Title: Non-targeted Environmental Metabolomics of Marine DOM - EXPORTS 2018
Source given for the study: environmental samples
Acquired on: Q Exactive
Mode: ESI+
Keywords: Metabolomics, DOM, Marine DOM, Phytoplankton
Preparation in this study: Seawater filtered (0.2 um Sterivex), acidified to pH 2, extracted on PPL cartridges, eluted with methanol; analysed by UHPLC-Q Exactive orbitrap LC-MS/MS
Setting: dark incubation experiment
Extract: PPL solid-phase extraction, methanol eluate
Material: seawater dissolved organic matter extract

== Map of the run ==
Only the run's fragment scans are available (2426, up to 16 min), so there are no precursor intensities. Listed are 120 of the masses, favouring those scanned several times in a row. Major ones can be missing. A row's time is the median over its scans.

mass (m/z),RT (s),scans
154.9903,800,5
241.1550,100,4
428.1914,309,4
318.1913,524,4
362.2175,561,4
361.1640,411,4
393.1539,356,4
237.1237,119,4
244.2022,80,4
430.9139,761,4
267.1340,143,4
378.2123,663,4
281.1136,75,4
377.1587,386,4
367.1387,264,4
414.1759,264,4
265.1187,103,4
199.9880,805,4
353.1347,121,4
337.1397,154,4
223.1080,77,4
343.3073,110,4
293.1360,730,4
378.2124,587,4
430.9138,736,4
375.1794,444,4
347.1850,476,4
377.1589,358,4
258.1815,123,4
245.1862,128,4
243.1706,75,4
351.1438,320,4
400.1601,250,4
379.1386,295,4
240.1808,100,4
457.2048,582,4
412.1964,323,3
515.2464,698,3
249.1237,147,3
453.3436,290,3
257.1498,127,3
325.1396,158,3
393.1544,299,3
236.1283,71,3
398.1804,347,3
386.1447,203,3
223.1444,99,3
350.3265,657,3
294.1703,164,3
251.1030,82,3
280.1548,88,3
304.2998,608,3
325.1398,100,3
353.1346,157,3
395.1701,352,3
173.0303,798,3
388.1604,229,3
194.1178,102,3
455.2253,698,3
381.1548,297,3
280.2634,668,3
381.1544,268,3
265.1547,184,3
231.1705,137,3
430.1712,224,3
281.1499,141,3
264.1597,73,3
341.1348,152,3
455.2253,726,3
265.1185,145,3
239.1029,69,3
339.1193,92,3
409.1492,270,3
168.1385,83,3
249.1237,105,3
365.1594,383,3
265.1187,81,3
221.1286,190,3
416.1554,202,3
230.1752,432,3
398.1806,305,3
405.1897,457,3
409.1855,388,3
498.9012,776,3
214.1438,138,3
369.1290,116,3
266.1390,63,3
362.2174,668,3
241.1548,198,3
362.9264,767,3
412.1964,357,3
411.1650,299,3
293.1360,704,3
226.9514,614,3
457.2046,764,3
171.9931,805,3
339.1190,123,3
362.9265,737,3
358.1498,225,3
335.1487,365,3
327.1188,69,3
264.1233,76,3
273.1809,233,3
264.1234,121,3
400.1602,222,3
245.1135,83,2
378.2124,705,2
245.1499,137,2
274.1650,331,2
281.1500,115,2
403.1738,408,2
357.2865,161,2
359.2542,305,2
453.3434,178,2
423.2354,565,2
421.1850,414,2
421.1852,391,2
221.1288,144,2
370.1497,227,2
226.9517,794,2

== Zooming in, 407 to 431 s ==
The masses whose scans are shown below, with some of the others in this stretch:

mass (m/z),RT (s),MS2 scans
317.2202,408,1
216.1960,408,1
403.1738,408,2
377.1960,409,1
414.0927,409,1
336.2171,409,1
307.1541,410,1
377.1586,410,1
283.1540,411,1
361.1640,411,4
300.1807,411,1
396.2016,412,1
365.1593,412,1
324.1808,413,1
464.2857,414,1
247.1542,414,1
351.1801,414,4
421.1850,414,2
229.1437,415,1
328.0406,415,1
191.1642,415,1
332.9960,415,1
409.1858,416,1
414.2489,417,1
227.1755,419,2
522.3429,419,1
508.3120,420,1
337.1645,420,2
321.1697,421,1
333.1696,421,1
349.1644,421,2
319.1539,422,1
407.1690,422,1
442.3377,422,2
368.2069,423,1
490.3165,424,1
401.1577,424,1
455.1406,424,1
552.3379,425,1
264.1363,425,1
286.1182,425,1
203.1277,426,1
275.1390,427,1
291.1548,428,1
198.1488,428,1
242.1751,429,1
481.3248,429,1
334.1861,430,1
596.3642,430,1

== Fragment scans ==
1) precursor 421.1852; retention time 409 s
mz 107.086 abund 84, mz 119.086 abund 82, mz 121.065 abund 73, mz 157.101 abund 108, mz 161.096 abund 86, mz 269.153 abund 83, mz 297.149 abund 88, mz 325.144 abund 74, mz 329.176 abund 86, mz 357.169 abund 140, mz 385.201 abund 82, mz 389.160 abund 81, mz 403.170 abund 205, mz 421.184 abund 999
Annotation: Ion formula probably C22H29O8+.
Peak formulas, by exact mass:
  421.184: C22H29O8+ (precursor)
  389.160: C21H25O7+ loss of CH4O
  357.169: C21H25O5+ loss of CH2O2 + H2O
  329.176: C20H25O4+ loss of C2H4O4
  325.144: C20H21O4+
  297.149: C19H21O3+
  269.153: C18H21O2+
  161.096: C11H13O+
  157.101: C12H13+
  121.065: C8H9O+
  119.086: C9H11+
  107.086: C8H11+

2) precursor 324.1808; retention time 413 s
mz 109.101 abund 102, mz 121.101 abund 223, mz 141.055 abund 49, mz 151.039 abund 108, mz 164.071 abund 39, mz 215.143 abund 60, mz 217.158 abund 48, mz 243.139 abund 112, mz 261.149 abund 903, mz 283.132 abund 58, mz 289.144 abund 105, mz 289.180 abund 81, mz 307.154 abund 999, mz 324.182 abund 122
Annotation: Composition C17H26NO5+; not identified further.
Peak formulas, by exact mass:
  324.182: C17H26NO5+ (precursor)
  307.154: C17H23O5+ loss of NH3
  289.144: C17H21O4+ loss of H2O + NH3
  261.149: C16H21O3+ loss of CH5NO2
  243.139: C16H19O2+
  217.158: C15H21O+
  215.143: C15H19O+
  151.039: C8H7O3+
  141.055: C7H9O3+
  121.101: C9H13+
  109.101: C8H13+

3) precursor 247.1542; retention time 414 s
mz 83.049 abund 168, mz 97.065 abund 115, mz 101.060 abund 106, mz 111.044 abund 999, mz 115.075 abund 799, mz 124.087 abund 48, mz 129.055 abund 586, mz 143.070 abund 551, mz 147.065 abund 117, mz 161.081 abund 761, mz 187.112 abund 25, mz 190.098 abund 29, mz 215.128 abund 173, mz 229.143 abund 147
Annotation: Ion C12H23O5+, likely [M+H]+ of C12H22O5; structure open.
Peak formulas, by exact mass:
  229.143: C12H21O4+ loss of H2O
  215.128: C11H19O4+ loss of CH4O
  161.081: C7H13O4+ loss of C5H10O
  147.065: C6H11O4+
  143.070: C7H11O3+
  129.055: C6H9O3+
  115.075: C6H11O2+
  111.044: C6H7O2+
  101.060: C5H9O2+
  97.065: C6H9O+
  83.049: C5H7O+

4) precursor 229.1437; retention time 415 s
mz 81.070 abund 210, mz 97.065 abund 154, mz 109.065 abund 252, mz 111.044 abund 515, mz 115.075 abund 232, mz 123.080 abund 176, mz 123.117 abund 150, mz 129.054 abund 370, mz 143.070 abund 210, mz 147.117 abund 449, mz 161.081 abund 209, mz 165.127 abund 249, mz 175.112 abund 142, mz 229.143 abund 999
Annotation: Ion C12H21O4+, likely [M+H]+ of C12H20O4; structure open.
Peak formulas, by exact mass:
  229.143: C12H21O4+ (precursor)
  175.112: C12H15O+ loss of 3 H2O
  165.127: C11H17O+ loss of CH2O2 + H2O
  161.081: C7H13O4+ loss of C5H8
  147.117: C11H15+
  143.070: C7H11O3+ loss of C5H10O
  129.054: C6H9O3+
  123.117: C9H15+
  123.080: C8H11O+
  115.075: C6H11O2+
  111.044: C6H7O2+
  109.065: C7H9O+
  97.065: C6H9O+
  81.070: C6H9+

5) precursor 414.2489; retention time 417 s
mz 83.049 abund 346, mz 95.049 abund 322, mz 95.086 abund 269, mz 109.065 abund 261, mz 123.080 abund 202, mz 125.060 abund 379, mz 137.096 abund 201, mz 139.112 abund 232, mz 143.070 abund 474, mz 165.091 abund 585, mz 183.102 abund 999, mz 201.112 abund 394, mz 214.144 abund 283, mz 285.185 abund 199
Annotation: Composition C21H36NO7+; not identified further.
Peak formulas, by exact mass:
  285.185: C19H25O2+
  214.144: C11H20NO3+
  201.112: C10H17O4+
  183.102: C10H15O3+
  165.091: C10H13O2+
  143.070: C7H11O3+
  139.112: C9H15O+
  137.096: C9H13O+
  125.060: C7H9O2+
  123.080: C8H11O+
  109.065: C7H9O+
  95.086: C7H11+
  95.049: C6H7O+
  83.049: C5H7O+

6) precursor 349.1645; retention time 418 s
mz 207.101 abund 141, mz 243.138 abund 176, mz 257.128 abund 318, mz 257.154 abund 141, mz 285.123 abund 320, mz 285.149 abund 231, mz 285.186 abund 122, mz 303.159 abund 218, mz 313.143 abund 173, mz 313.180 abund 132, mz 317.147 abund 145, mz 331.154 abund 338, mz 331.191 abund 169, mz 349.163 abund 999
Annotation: Ion C19H25O6+, likely [M+H]+ of C19H24O6; structure open.
Peak formulas, by exact mass:
  349.163: C19H25O6+ (precursor)
  331.154: C19H23O5+ loss of H2O
  313.143: C19H21O4+ loss of 2 H2O
  303.159: C18H23O4+ loss of CH2O2
  285.149: C18H21O3+ loss of CH2O2 + H2O
  257.154: C17H21O2+ loss of C2H4O4
  243.138: C16H19O2+
  207.101: C12H15O3+

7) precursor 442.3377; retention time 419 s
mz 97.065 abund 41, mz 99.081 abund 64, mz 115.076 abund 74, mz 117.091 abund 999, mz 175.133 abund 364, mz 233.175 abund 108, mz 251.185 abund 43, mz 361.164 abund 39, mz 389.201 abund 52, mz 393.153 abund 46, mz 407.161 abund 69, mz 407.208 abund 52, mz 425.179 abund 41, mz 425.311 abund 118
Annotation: [M+NH4]+ of C21H44O8, probably PPG (7), CC(O)COC(C)COC(C)COC(C)COC(C)COC(C)COC(C)CO. Class: Organooxygen compounds.
Peak formulas, by exact mass:
  425.311: C21H45O8+ loss of NH3
  251.185: C12H27O5+
  233.175: C12H25O4+
  175.133: C9H19O3+
  117.091: C6H13O2+
  115.076: C6H11O2+
  99.081: C6H11O+
  97.065: C6H9O+
Ranked candidates for C21H44O8 [M+NH4]+:
  0.72 PPG (7), CC(O)COC(C)COC(C)COC(C)COC(C)COC(C)COC(C)CO
  0.04 CC(O)COCC(C)OCC(C)OCC(C)OCC(C)OCC(C)OCC(C)O
  0.24 none of these

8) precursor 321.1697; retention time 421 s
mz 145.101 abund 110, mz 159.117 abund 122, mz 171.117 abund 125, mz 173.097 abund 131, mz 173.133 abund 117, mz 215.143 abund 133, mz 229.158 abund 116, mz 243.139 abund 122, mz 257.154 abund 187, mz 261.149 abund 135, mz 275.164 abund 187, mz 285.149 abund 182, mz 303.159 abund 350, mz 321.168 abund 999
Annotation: Composition C18H25O5+; not identified further.
Peak formulas, by exact mass:
  321.168: C18H25O5+ (precursor)
  303.159: C18H23O4+ loss of H2O
  285.149: C18H21O3+ loss of 2 H2O
  275.164: C17H23O3+ loss of CH2O2
  261.149: C16H21O3+ loss of C2H4O2
  257.154: C17H21O2+ loss of CH2O2 + H2O
  243.139: C16H19O2+ loss of C2H6O3
  229.158: C16H21O+ loss of C2H4O4
  215.143: C15H19O+
  173.133: C13H17+
  173.097: C12H13O+
  171.117: C13H15+
  159.117: C12H15+
  145.101: C11H13+

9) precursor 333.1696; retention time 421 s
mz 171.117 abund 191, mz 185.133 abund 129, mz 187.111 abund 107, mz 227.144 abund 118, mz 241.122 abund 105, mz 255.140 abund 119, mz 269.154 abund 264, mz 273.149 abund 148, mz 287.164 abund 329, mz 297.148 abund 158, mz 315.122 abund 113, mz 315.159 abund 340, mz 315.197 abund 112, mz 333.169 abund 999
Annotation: Composition C19H25O5+; not identified further.
Peak formulas, by exact mass:
  333.169: C19H25O5+ (precursor)
  315.159: C19H23O4+ loss of H2O
  297.148: C19H21O3+ loss of 2 H2O
  287.164: C18H23O3+ loss of CH2O2
  273.149: C17H21O3+ loss of C2H4O2
  269.154: C18H21O2+ loss of CH2O2 + H2O
  241.122: C16H17O2+ loss of C3H8O3
  227.144: C16H19O+
  187.111: C13H15O+
  185.133: C14H17+
  171.117: C13H15+

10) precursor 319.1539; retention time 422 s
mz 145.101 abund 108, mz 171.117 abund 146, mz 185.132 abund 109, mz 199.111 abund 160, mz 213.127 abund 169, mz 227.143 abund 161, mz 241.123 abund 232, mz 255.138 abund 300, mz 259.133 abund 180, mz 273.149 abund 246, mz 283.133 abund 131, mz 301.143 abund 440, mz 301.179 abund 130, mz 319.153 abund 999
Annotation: Composition C18H23O5+; not identified further.
Peak formulas, by exact mass:
  319.153: C18H23O5+ (precursor)
  301.143: C18H21O4+ loss of H2O
  283.133: C18H19O3+ loss of 2 H2O
  273.149: C17H21O3+ loss of CH2O2
  259.133: C16H19O3+ loss of C2H4O2
  255.138: C17H19O2+ loss of CH2O2 + H2O
  241.123: C16H17O2+ loss of C2H6O3
  227.143: C16H19O+ loss of C2H4O4
  213.127: C15H17O+
  199.111: C14H15O+
  185.132: C14H17+
  171.117: C13H15+
  145.101: C11H13+

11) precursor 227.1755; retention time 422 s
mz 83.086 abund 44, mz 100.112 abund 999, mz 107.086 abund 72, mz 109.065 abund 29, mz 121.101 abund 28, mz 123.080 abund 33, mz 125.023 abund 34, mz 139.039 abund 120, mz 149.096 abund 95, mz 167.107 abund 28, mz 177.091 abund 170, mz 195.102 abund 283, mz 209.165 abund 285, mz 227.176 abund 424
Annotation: Composition C12H23N2O2+; not identified further.
Peak formulas, by exact mass:
  227.176: C12H23N2O2+ (precursor)
  209.165: C12H21N2O+ loss of H2O
  149.096: C10H13O+
  107.086: C8H11+
  100.112: C6H14N+
  83.086: C6H11+

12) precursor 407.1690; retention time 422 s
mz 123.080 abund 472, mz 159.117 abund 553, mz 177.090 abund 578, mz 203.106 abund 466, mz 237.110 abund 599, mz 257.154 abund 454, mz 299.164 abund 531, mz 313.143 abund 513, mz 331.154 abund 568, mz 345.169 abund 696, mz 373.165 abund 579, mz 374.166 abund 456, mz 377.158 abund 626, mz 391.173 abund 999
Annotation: Composition C21H27O8+; not identified further. This scan alone may not settle the call.
Peak formulas, by exact mass:
  377.158: C20H25O7+ loss of CH2O
  345.169: C20H25O5+ loss of CH2O3
  331.154: C19H23O5+ loss of C2H4O3
  313.143: C19H21O4+ loss of C2H6O4
  299.164: C19H23O3+
  257.154: C17H21O2+
  203.106: C13H15O2+
  159.117: C12H15+
  123.080: C8H11O+

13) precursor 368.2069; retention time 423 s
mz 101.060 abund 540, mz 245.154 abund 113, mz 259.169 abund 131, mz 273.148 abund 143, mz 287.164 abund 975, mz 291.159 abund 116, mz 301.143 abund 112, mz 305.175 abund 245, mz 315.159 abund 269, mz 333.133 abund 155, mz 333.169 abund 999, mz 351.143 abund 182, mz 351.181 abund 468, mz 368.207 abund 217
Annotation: Ion C19H30NO6+, likely [M+NH4]+ of C19H26O6; structure open.
Peak formulas, by exact mass:
  368.207: C19H30NO6+ (precursor)
  351.181: C19H27O6+ loss of NH3
  333.169: C19H25O5+ loss of H2O + NH3
  315.159: C19H23O4+ loss of 2 H2O + NH3
  305.175: C18H25O4+ loss of CH5NO2
  301.143: C18H21O4+
  291.159: C17H23O4+ loss of C2H7NO2
  287.164: C18H23O3+
  273.148: C17H21O3+
  259.169: C17H23O2+
  245.154: C16H21O2+
  101.060: C5H9O2+

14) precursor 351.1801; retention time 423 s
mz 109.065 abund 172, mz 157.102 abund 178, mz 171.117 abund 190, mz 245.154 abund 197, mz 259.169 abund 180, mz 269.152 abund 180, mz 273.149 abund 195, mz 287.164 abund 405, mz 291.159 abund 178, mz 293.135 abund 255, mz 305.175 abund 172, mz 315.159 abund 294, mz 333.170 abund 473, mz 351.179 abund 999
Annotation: Composition C19H27O6+; not identified further.
Peak formulas, by exact mass:
  351.179: C19H27O6+ (precursor)
  333.170: C19H25O5+ loss of H2O
  315.159: C19H23O4+ loss of 2 H2O
  305.175: C18H25O4+ loss of CH2O2
  291.159: C17H23O4+ loss of C2H4O2
  287.164: C18H23O3+ loss of CH2O2 + H2O
  273.149: C17H21O3+ loss of C2H6O3
  259.169: C17H23O2+ loss of C2H4O4
  245.154: C16H21O2+
  171.117: C13H15+
  157.102: C12H13+
  109.065: C7H9O+

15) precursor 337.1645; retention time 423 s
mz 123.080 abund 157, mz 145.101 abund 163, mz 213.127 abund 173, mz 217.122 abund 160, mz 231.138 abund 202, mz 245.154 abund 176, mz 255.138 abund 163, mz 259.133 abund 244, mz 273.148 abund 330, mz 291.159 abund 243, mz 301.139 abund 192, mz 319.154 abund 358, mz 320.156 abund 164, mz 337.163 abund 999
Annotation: Ion C18H25O6+, likely [M+H]+ of C18H24O6; structure open.
Peak formulas, by exact mass:
  337.163: C18H25O6+ (precursor)
  319.154: C18H23O5+ loss of H2O
  291.159: C17H23O4+ loss of CH2O2
  273.148: C17H21O3+ loss of CH2O2 + H2O
  259.133: C16H19O3+ loss of C2H6O3
  255.138: C17H19O2+
  245.154: C16H21O2+ loss of C2H4O4
  231.138: C15H19O2+
  217.122: C14H17O2+
  213.127: C15H17O+
  145.101: C11H13+
  123.080: C8H11O+

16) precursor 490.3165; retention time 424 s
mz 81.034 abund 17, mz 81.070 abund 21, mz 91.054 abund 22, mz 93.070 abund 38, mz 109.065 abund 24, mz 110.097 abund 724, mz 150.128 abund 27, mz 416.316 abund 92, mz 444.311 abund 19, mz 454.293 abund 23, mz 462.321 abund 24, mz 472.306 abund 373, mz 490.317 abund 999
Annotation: Composition C28H44NO6+; not identified further.
Peak formulas, by exact mass:
  490.317: C28H44NO6+ (precursor)
  472.306: C28H42NO5+ loss of H2O
  416.316: C26H42NO3+ loss of C2H2O3
  110.097: C7H12N+
  93.070: C7H9+

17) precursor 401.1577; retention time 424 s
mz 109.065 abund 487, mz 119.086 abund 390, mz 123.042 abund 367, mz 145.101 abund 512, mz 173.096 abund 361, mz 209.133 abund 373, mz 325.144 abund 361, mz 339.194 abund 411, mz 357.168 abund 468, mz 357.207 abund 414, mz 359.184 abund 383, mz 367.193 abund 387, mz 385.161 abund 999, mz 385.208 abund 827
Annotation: Ion formula probably C20H26NaO7+.
Peak formulas, by exact mass:
  357.168: C19H26NaO5+ loss of CO2
  325.144: C20H21O4+
  209.133: C16H17+
  173.096: C12H13O+
  145.101: C11H13+
  123.042: C5H8NaO2+
  119.086: C9H11+
  109.065: C7H9O+

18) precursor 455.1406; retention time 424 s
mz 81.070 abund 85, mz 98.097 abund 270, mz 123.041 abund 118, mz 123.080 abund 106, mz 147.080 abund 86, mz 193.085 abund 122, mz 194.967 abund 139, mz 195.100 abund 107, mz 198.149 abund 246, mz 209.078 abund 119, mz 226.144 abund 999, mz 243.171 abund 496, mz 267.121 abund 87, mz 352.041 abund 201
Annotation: Low-mass fragments fit 123.080 C8H11O+, 98.097 C6H12N+, 81.070 C6H9+.

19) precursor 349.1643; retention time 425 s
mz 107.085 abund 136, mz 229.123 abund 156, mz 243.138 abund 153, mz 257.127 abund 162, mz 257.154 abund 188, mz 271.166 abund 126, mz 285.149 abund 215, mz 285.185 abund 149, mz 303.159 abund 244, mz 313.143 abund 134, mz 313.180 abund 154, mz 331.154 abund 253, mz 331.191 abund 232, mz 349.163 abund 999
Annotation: Ion C19H25O6+, likely [M+H]+ of C19H24O6; structure open.
Peak formulas, by exact mass:
  349.163: C19H25O6+ (precursor)
  331.154: C19H23O5+ loss of H2O
  313.143: C19H21O4+ loss of 2 H2O
  303.159: C18H23O4+ loss of CH2O2
  285.149: C18H21O3+ loss of CH2O2 + H2O
  257.154: C17H21O2+ loss of C2H4O4
  243.138: C16H19O2+
  229.123: C15H17O2+
  107.085: C8H11+

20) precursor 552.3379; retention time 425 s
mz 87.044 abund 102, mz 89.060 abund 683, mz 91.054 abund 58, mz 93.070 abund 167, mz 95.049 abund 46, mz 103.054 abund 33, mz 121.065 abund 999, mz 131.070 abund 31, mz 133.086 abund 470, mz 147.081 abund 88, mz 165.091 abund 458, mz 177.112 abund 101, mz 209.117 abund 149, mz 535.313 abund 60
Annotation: [M+NH4]+ of C26H46O11, probably OCCOCCOCCOCCOCCOCCOCCOCCOCCOCCOc1ccccc1.
Peak formulas, by exact mass:
  535.313: C26H47O11+ loss of NH3
  209.117: C12H17O3+ (*CCOCCOCCOc1ccccc1)
  177.112: C8H17O4+ (*CCOCCOCCOCCO)
  165.091: C10H13O2+ (*CCOCCOc1ccccc1)
  147.081: C10H11O+
  133.086: C6H13O3+ (*CCOCCOCCO)
  121.065: C8H9O+ (*CCOc1ccccc1)
  95.049: C6H7O+ (*Oc1ccccc1)
  93.070: C7H9+
  91.054: C7H7+
  89.060: C4H9O2+ (*CCOCCO)
  87.044: C4H7O2+
Ranked candidates for C26H46O11 [M+NH4]+:
  0.74 OCCOCCOCCOCCOCCOCCOCCOCCOCCOCCOc1ccccc1
  0.26 none of these

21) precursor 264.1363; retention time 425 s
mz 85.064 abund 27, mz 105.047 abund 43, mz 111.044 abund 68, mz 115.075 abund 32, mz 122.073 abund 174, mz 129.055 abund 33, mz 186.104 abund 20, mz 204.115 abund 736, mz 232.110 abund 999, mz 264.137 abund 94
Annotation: Ion formula probably C12H23ClNO3+.
Peak formulas, by exact mass:
  264.137: C12H23ClNO3+ (precursor)
  232.110: C11H19ClNO2+ loss of CH4O
  204.115: C10H19ClNO+ loss of C2H4O2
  122.073: C5H13ClN+
  111.044: C6H7O2+
  105.047: C5H10Cl+

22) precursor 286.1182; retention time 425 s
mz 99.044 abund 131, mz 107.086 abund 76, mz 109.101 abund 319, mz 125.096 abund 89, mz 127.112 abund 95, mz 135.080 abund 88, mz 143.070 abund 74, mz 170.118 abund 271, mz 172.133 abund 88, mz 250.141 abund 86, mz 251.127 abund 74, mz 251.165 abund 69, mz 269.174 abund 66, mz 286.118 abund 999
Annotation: Losses from the precursor: HCl to 250.141. Low-mass fragments fit 170.118 C9H16NO2+, 143.070 C7H11O3+, 135.080 C9H11O+, 127.112 C8H15O+, 125.096 C8H13O+, 109.101 C8H13+, 107.086 C8H11+, 99.044 C5H7O2+.

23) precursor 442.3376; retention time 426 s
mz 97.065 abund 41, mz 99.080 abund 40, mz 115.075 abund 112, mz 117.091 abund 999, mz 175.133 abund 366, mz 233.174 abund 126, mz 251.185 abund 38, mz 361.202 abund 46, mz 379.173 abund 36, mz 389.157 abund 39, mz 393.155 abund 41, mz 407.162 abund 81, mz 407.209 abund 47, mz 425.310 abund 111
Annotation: [M+NH4]+ of C21H44O8, probably PPG (7), CC(O)COC(C)COC(C)COC(C)COC(C)COC(C)COC(C)CO. Class: Organooxygen compounds.
Peak formulas, by exact mass:
  425.310: C21H45O8+ loss of NH3
  233.174: C12H25O4+
  175.133: C9H19O3+
  117.091: C6H13O2+
  115.075: C6H11O2+
  99.080: C6H11O+
  97.065: C6H9O+
Ranked candidates for C21H44O8 [M+NH4]+:
  0.72 PPG (7), CC(O)COC(C)COC(C)COC(C)COC(C)COC(C)COC(C)CO
  0.04 CC(O)COCC(C)OCC(C)OCC(C)OCC(C)OCC(C)OCC(C)O
  0.24 none of these

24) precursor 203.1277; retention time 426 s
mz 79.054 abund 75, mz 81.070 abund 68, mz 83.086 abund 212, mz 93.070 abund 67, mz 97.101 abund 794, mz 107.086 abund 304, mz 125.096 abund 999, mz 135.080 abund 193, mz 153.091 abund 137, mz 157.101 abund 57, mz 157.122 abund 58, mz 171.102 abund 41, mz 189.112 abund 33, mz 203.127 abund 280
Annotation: [M+H]+ of C10H18O4; best candidate, uncertain: COC(=O)CCCCCCCC(=O)O.
Peak formulas, by exact mass:
  203.127: C10H19O4+ (precursor)
  171.102: C9H15O3+ loss of CH4O
  157.122: C9H17O2+ loss of CH2O2
  153.091: C9H13O2+
  135.080: C9H11O+
  125.096: C8H13O+ loss of C2H6O3
  107.086: C8H11+
  97.101: C7H13+
  93.070: C7H9+
  83.086: C6H11+
  81.070: C6H9+
  79.054: C6H7+
Ranked candidates for C10H18O4 [M+H]+:
  0.65 COC(=O)CCCCCCCC(=O)O
  0.09 Sebacic acid, O=C(O)CCCCCCCCC(=O)O
  0.26 none of these

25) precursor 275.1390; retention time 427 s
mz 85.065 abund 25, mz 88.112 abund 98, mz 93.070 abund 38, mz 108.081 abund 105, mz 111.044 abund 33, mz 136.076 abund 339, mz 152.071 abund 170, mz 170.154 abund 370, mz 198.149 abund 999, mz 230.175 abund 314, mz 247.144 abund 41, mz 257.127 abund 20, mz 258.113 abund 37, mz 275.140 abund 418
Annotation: Composition C15H19N2O3+; not identified further. This scan alone may not settle the call. Some main peaks are unassigned, so the spectrum may be mixed.

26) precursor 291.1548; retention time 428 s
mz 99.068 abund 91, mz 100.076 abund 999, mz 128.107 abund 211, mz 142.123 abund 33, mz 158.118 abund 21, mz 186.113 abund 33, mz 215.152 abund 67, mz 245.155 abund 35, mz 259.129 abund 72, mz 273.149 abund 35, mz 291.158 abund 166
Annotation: Ion formula probably C12H23N2O6+.
Peak formulas, by exact mass:
  291.158: C12H23N2O6+ (precursor)
  259.129: C11H19N2O5+ loss of CH4O
  128.107: C7H14NO+
  100.076: C5H10NO+
Ranked candidates for C12H22N2O6 [M+H]+:
  0.13 O=C(O)CN1CCOCCN(CC(=O)O)CCOCC1
  0.87 none of these

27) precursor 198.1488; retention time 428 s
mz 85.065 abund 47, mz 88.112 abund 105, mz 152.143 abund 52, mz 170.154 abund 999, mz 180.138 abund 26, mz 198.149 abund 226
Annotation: Composition C11H20NO2+; not identified further. Possibly formed in the source.
Peak formulas, by exact mass:
  198.149: C11H20NO2+ (precursor)
  170.154: C10H20NO+ loss of CO
  152.143: C10H18N+ loss of CH2O2
  88.112: C5H14N+
  85.065: C5H9O+

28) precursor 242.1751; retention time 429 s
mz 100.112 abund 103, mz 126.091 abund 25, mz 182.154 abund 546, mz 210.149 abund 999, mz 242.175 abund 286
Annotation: Ion C13H24NO3+, likely [M+H]+ of C13H23NO3; structure open.
Peak formulas, by exact mass:
  242.175: C13H24NO3+ (precursor)
  210.149: C12H20NO2+ loss of CH4O
  182.154: C11H20NO+ loss of C2H4O2
  100.112: C6H14N+

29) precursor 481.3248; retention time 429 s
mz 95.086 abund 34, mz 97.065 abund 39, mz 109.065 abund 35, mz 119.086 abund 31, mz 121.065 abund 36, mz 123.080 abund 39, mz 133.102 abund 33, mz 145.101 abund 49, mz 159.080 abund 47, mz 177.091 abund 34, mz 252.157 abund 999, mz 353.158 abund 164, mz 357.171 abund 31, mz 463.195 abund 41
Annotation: Ion C24H46N2NaO6+, likely [2M+Na]+ of C12H23NO3; structure open. This ion alone may not settle the call.
Peak formulas, by exact mass:
  252.157: C12H23NNaO3+
  159.080: C11H11O+
  145.101: C11H13+

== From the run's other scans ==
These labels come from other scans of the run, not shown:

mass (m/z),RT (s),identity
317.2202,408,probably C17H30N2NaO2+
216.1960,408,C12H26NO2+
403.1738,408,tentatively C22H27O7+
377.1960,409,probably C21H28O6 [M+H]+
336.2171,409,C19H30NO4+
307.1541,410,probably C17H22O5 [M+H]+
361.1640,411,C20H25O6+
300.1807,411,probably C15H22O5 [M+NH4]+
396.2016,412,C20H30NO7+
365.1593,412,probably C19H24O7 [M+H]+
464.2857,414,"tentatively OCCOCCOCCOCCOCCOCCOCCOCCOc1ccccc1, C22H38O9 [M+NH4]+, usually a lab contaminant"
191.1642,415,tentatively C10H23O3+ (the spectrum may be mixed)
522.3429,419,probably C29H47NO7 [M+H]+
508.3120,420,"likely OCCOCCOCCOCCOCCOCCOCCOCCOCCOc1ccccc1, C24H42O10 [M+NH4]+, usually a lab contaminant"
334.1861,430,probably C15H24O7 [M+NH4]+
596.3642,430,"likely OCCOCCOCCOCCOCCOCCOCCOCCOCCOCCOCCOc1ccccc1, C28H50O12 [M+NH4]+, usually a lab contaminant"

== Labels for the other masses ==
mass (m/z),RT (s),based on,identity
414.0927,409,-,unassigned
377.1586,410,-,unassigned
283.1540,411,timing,probably [M+H]+ of the molecule that gives 300.1807 (C15H22O5)
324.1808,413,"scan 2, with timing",probably [M+NH4]+ of the molecule that gives 307.1541 (C17H22O5)
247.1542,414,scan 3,probably C12H22O5 [M+H]+
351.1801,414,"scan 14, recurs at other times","C19H27O6+ (perhaps background, or a peak's tail)"
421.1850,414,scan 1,tentatively C22H29O8+
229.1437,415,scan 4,probably C12H20O4 [M+H]+
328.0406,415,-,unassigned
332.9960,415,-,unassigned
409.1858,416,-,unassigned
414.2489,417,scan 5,C21H36NO7+
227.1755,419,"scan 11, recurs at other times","C12H23N2O2+ (perhaps background, or a peak's tail)"
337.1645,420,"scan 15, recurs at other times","probably C18H24O6 [M+H]+ (perhaps background, or a peak's tail)"
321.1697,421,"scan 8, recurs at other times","C18H25O5+ (perhaps background, or a peak's tail)"
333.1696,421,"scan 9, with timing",probably [M+H-H2O]+ of the molecule that gives 368.2069 (C19H26O6)
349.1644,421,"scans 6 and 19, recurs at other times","probably C19H24O6 [M+H]+ (perhaps background, or a peak's tail)"
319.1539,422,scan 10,C18H23O5+
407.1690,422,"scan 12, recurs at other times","probably C21H27O8+ (perhaps background, or a peak's tail)"
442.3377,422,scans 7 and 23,"likely PPG (7), C21H44O8 [M+NH4]+, usually a lab contaminant"
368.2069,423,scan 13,probably C19H26O6 [M+NH4]+
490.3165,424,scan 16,C28H44NO6+
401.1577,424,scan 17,tentatively C20H26NaO7+
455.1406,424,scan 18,unassigned
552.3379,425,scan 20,"likely OCCOCCOCCOCCOCCOCCOCCOCCOCCOCCOc1ccccc1, C26H46O11 [M+NH4]+, usually a lab contaminant"
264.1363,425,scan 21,tentatively C12H23ClNO3+
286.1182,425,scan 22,unassigned
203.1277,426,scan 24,"tentatively COC(=O)CCCCCCCC(=O)O, C10H18O4 [M+H]+"
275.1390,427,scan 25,probably C15H19N2O3+ (the spectrum may be mixed)
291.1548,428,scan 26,tentatively C12H23N2O6+
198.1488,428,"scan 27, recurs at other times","C11H20NO2+ (perhaps background, or a peak's tail)"
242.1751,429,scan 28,probably C13H23NO3 [M+H]+
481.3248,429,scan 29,probably C12H23NO3 [2M+Na]+

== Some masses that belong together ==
- At 410 s, 2 masses probably come from one molecule, C17H22O5: 307.1541 [M+H]+ and 324.1808 [M+NH4]+.
- At 411 s, 2 masses probably come from one molecule, C15H22O5: 300.1807 [M+NH4]+ and 283.1540 [M+H]+.
- At 423 s, 2 masses probably come from one molecule, C19H26O6: 368.2069 [M+NH4]+ and 333.1696 [M+H-H2O]+.